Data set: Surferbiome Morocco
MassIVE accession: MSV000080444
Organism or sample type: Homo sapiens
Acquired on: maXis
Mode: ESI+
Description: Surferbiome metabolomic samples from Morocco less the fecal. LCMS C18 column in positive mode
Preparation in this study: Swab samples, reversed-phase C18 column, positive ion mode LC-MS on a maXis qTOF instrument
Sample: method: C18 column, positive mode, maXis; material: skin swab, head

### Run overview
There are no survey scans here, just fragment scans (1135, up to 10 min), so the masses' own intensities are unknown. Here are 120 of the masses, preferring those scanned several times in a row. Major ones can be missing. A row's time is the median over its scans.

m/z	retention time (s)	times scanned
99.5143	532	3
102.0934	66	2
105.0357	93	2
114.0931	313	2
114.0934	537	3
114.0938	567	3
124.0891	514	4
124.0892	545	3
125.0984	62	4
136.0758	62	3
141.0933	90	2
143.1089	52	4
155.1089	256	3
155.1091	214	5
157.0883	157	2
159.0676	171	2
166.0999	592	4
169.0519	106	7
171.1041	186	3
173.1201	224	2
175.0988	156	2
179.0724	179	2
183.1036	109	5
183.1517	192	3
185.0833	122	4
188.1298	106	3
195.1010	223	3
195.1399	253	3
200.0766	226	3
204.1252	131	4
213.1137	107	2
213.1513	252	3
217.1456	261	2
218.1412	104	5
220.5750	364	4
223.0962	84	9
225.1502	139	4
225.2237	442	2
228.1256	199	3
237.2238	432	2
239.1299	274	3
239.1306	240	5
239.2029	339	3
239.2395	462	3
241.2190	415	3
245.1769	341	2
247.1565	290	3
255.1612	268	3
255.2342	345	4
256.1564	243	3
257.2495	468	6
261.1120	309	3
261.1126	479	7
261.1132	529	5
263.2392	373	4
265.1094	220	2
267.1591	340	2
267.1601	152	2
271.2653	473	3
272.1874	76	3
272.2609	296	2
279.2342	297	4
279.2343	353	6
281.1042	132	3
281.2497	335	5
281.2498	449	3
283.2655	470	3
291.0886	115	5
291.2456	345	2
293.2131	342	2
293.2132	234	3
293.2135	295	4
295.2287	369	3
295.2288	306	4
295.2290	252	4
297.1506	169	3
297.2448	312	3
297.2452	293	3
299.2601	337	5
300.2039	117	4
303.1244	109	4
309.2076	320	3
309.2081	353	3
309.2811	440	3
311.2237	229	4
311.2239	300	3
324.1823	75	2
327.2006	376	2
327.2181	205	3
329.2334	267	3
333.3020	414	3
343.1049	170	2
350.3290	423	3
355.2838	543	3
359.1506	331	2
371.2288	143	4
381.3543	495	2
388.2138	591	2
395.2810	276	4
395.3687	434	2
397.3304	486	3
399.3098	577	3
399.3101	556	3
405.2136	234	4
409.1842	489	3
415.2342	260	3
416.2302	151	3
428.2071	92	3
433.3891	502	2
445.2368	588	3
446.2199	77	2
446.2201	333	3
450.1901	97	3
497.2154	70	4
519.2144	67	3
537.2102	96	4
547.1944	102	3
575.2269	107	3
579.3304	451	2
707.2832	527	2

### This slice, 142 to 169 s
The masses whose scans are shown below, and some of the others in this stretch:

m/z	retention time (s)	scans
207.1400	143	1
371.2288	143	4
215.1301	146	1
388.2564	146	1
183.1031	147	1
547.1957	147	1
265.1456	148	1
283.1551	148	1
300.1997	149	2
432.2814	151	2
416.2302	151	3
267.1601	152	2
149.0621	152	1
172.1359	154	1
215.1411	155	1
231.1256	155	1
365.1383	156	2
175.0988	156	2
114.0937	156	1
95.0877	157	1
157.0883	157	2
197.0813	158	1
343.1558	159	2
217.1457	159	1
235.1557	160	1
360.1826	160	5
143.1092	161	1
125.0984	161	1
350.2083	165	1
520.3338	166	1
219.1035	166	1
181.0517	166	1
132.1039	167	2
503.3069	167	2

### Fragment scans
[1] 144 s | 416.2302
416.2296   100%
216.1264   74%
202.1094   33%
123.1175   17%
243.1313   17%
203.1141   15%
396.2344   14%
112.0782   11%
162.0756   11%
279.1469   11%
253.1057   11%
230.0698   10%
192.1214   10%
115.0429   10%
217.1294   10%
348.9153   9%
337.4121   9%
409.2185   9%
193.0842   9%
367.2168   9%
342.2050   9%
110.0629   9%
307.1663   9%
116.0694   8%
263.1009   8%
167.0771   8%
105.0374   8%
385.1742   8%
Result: By mass alone: 112.0782 C6H10NO+.

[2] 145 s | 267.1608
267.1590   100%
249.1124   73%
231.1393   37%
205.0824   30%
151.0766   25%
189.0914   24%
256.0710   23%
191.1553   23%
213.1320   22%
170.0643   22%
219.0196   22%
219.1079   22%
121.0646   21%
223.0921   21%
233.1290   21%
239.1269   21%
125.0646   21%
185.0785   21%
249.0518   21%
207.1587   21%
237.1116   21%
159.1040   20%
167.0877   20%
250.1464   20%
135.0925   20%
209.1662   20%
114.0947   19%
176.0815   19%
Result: Tentative composition C15H23O4+. Some main peaks are unassigned, so the spectrum may be mixed.

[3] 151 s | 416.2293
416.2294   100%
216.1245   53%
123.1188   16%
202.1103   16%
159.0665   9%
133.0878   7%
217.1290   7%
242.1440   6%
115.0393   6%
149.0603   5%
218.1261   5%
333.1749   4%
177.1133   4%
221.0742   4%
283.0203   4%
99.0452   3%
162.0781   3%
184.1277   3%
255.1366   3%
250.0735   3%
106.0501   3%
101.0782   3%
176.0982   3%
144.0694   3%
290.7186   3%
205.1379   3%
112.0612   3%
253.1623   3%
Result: By mass alone: 123.1188 C9H15+, 106.0501 C3H8NO3+.

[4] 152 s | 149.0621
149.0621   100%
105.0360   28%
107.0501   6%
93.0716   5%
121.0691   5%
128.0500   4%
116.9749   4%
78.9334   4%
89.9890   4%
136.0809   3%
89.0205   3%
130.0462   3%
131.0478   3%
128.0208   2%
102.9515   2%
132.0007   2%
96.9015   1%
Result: Tentative composition C9H9O2+. Estimated probability 0.53.
Fragment ions: 93.0716 C7H9+ loss of C2O2 | 105.0360 C7H5O+ loss of C2H4O | 107.0501 C7H7O+ loss of C2H2O | 149.0621 C9H9O2+ (precursor)

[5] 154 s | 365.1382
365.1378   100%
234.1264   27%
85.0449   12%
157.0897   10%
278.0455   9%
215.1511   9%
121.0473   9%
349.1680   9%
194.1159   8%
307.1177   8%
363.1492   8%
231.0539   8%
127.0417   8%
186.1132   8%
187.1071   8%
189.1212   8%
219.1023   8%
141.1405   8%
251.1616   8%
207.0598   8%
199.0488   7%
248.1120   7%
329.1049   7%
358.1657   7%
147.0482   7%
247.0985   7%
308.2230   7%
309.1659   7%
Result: Tentative composition C20H22NaO5+. This ion alone may not settle the call.

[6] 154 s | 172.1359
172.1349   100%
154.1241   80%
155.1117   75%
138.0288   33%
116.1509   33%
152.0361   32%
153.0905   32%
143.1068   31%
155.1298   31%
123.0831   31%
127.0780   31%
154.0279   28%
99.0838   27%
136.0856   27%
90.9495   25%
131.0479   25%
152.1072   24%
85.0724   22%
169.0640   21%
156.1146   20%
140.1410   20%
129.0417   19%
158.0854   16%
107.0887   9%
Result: The ion is C9H18NO2+. This scan alone may not settle the call.

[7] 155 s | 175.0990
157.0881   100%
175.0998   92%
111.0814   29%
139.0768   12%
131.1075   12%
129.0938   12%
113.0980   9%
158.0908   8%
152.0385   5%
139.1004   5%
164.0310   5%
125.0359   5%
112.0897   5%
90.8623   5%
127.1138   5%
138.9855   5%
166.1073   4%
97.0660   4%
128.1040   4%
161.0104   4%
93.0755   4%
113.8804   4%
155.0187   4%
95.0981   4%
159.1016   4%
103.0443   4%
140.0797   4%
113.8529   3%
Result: Ion C8H15O4+, likely [M+H]+ of C8H14O4; structure open. Estimated probability 0.82.
Fragment ions: 97.0660 C6H9O+ loss of C2H6O3 | 111.0814 C7H11O+ loss of CH2O2 + H2O | 113.0980 C7H13O+ loss of CH2O3 | 129.0938 C7H13O2+ loss of CH2O2 | 131.1075 C7H15O2+ loss of CO2 | 139.0768 C8H11O2+ loss of 2 H2O | 157.0881 C8H13O3+ loss of H2O | 175.0998 C8H15O4+ (precursor)

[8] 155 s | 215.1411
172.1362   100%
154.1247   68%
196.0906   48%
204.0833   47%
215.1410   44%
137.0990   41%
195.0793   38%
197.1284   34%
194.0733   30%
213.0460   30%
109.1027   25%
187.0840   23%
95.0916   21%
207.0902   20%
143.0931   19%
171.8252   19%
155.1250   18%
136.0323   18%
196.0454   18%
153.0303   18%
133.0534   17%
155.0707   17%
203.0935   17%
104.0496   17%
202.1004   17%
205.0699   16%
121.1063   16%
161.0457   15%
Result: Tentative composition C10H19N2O3+. This scan alone may not settle the call. Some main peaks are unassigned, so the spectrum may be mixed.

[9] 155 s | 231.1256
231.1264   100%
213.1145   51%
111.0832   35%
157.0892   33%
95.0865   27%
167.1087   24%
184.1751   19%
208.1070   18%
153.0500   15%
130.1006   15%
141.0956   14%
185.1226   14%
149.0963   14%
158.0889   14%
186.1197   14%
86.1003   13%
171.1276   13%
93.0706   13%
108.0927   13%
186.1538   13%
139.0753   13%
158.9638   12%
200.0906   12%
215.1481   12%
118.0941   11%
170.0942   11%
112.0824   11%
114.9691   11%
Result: Tentative composition C11H19O5+. This scan alone may not settle the call. Some main peaks are unassigned, so the spectrum may be mixed.

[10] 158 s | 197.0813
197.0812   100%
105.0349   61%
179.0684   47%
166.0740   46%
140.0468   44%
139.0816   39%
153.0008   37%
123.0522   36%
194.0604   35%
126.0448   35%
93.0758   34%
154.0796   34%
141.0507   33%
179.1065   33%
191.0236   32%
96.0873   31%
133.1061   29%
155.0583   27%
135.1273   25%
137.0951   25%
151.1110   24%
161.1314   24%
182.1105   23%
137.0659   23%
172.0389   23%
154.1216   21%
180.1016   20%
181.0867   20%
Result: Appears at about the same time as scan 7, and the two masses fit one molecule, C8H14O4, as [M+H]+ there and [M+Na]+ here. Going by this scan only: Tentative composition C10H13O4+. This scan alone may not settle the call. Some main peaks are unassigned, so the spectrum may be mixed.

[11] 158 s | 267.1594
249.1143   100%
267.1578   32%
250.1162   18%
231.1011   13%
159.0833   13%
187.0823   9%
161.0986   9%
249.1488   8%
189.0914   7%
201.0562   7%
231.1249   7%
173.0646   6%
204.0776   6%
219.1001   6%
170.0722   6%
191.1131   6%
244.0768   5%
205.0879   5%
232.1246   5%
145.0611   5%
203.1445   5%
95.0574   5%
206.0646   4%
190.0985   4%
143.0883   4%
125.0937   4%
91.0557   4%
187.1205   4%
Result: Tentative composition C15H23O4+. This scan alone may not settle the call. Some main peaks are unassigned, so the spectrum may be mixed.

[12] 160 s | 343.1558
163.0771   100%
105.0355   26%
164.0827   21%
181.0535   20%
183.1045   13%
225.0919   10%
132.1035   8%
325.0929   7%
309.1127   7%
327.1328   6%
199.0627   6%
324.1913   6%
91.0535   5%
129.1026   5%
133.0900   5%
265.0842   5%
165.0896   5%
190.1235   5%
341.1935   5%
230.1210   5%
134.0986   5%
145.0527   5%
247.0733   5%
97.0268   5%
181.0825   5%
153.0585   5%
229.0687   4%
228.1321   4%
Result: Likely Di(propylene glycol) dibenzoate, CC(COCC(C)OC(=O)c1ccccc1)OC(=O)c1ccccc1 or a close isomer (C20H22O5, [M+H]+). Estimated probability 0.74.
Possible structures for C20H22O5 [M+H]+ (probability): Di(propylene glycol) dibenzoate, CC(COCC(C)OC(=O)c1ccccc1)OC(=O)c1ccccc1, p=43% | 2-(2-benzoyloxypropoxy)propyl benzoate, CC(COC(=O)c1ccccc1)OCC(C)OC(=O)c1ccccc1, p=5% | not listed, p=52%
Fragment ions: 91.0535 C7H7+ | 105.0355 C7H5O+ | 163.0771 C10H11O2+ | 183.1045 C10H15O3+ | 199.0627 C9H11O5+ | 225.0919 C15H13O2+ | 229.0687 C17H9O+ | 309.1127 C19H17O4+

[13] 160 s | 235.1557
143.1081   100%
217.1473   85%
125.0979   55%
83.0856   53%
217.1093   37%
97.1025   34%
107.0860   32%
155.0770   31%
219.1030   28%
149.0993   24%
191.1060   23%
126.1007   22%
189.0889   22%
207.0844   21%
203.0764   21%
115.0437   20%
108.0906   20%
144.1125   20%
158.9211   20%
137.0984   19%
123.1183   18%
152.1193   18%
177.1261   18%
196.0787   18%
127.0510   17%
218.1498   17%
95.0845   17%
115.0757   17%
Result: The ion is C11H23O5+. This scan alone may not settle the call.

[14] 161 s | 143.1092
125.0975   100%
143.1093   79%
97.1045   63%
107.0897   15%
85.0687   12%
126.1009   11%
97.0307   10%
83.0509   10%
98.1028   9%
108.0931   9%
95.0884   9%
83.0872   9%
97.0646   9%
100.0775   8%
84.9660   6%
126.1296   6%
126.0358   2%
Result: Tentative composition C8H15O2+. This scan alone may not settle the call.

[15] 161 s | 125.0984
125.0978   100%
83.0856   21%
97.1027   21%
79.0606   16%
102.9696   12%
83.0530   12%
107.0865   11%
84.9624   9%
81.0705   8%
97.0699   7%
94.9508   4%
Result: Neutral losses: CO to 97.1027. By mass alone: 97.1027 C7H13+.

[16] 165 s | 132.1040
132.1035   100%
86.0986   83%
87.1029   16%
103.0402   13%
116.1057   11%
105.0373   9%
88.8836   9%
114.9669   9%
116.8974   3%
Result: [M+H]+ of C6H13NO2; a weak lead is Leucine, CC(C)CC(N)C(=O)O or something close to it. Estimated probability 0.53. Likely class: Carboxylic acids and derivatives. This scan alone may not settle the call.
Fragment ions: 86.0986 C5H12N+ loss of CH2O2 | 132.1035 C6H14NO2+ (precursor)

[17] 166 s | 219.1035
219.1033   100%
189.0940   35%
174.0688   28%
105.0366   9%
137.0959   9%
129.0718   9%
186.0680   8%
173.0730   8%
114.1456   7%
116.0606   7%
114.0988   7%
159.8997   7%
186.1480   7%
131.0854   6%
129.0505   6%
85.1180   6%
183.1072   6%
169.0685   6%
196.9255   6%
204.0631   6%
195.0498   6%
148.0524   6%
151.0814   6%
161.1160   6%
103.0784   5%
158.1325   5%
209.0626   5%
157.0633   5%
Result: Tentative composition C13H15O3+.

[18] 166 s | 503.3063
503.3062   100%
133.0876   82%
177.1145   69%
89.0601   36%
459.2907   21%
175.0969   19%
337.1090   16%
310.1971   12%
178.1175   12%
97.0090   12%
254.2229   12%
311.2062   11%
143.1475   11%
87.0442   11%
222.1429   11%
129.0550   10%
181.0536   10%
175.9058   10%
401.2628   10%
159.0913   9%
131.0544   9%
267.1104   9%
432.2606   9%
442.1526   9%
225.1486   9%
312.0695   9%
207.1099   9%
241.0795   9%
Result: [M+H]+ of C22H46O12, probably undecaethylene glycol, OCCOCCOCCOCCOCCOCCOCCOCCOCCOCCOCCO. Estimated probability 0.85. Likely class: Organooxygen compounds.
Possible structures for C22H46O12 [M+H]+ (probability): undecaethylene glycol, OCCOCCOCCOCCOCCOCCOCCOCCOCCOCCOCCO, p=85% | not listed, p=15%
Fragment ions: 87.0442 C4H7O2+ | 89.0601 C4H9O2+ | 129.0550 C6H9O3+ | 133.0876 C6H13O3+ | 175.0969 C8H15O4+ | 177.1145 C8H17O4+ | 225.1486 C13H21O3+ | 267.1104 C10H19O8+ | 311.2062 C14H31O7+ | 503.3062 C22H47O12+ (precursor)

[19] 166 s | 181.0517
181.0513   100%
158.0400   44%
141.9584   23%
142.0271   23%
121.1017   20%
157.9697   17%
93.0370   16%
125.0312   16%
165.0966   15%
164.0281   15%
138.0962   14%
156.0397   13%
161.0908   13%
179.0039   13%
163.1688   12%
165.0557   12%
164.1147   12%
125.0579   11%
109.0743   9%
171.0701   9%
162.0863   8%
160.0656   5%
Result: Tentative composition C9H9O4+. This scan alone may not settle the call. Some main peaks are unassigned, so the spectrum may be mixed.

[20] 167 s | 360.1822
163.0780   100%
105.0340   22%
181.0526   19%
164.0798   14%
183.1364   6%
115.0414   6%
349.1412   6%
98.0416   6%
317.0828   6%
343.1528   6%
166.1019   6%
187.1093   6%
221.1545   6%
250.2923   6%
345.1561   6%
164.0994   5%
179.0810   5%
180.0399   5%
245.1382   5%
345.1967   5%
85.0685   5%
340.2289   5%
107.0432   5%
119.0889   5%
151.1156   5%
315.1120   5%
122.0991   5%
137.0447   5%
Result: Tentative composition C20H26NO5+. Estimated probability 0.57.
Fragment ions: 105.0340 C7H5O+ | 115.0414 C5H7O3+ | 122.0991 C8H12N+ | 137.0447 C4H9O5+ | 163.0780 C10H11O2+ | 181.0526 C9H9O4+ | 221.1545 C14H21O2+ | 245.1382 C12H21O5+

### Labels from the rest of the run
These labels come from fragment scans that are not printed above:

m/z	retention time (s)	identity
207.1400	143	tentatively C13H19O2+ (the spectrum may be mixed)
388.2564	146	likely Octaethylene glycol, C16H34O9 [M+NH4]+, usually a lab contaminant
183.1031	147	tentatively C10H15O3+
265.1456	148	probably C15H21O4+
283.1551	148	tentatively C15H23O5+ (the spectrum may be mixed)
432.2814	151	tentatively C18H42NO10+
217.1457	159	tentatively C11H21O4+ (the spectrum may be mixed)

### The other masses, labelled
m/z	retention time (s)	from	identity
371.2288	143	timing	probably [M+H]+ of the molecule that gives 388.2564 (likely Octaethylene glycol), usually a lab contaminant
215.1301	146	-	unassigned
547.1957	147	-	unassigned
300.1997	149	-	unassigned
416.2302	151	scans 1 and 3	unassigned
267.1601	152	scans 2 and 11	tentatively C15H23O4+ (the spectrum may be mixed)
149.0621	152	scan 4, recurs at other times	tentatively C9H9O2+ (perhaps background, or a peak's tail)
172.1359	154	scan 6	probably C9H18NO2+
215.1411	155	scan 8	tentatively C10H19N2O3+ (the spectrum may be mixed)
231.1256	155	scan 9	tentatively C11H19O5+ (the spectrum may be mixed)
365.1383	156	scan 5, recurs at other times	tentatively C20H22NaO5+ (perhaps background, or a peak's tail)
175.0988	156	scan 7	probably C8H14O4 [M+H]+
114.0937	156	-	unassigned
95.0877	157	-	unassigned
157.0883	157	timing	probably [M+H-H2O]+ of the molecule that gives 175.0988 (C8H14O4)
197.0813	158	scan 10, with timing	tentatively C10H13O4+ (the spectrum may be mixed), though it may just be [M+Na]+ of the molecule that gives 175.0988 (C8H14O4)
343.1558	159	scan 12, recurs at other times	likely Di(propylene glycol) dibenzoate or an isomer, C20H22O5 [M+H]+, usually a lab contaminant (perhaps background, or a peak's tail)
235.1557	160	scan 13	probably C11H23O5+
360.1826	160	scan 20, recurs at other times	tentatively C20H26NO5+ (perhaps background, or a peak's tail)
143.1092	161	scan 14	tentatively C8H15O2+
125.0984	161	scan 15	unassigned
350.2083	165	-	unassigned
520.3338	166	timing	probably [M+NH4]+ of the molecule that gives 503.3069 (likely undecaethylene glycol), usually a lab contaminant
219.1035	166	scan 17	tentatively C13H15O3+
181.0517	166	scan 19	tentatively C9H9O4+ (the spectrum may be mixed)
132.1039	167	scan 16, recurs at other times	tentatively Leucine or an isomer, C6H13NO2 [M+H]+ (perhaps background, or a peak's tail)
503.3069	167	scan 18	likely undecaethylene glycol, C22H46O12 [M+H]+, usually a lab contaminant

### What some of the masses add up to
- At 146 s, 2 masses probably come from one molecule, likely Octaethylene glycol (C16H34O9), usually a lab contaminant: 388.2564 [M+NH4]+ and 371.2288 [M+H]+.
- At 156 s, 2 masses probably come from one molecule, C8H14O4: 175.0988 [M+H]+ and 157.0883 [M+H-H2O]+.
- At 167 s, 2 masses probably come from one molecule, likely undecaethylene glycol (C22H46O12), usually a lab contaminant: 503.3069 [M+H]+ and 520.3338 [M+NH4]+.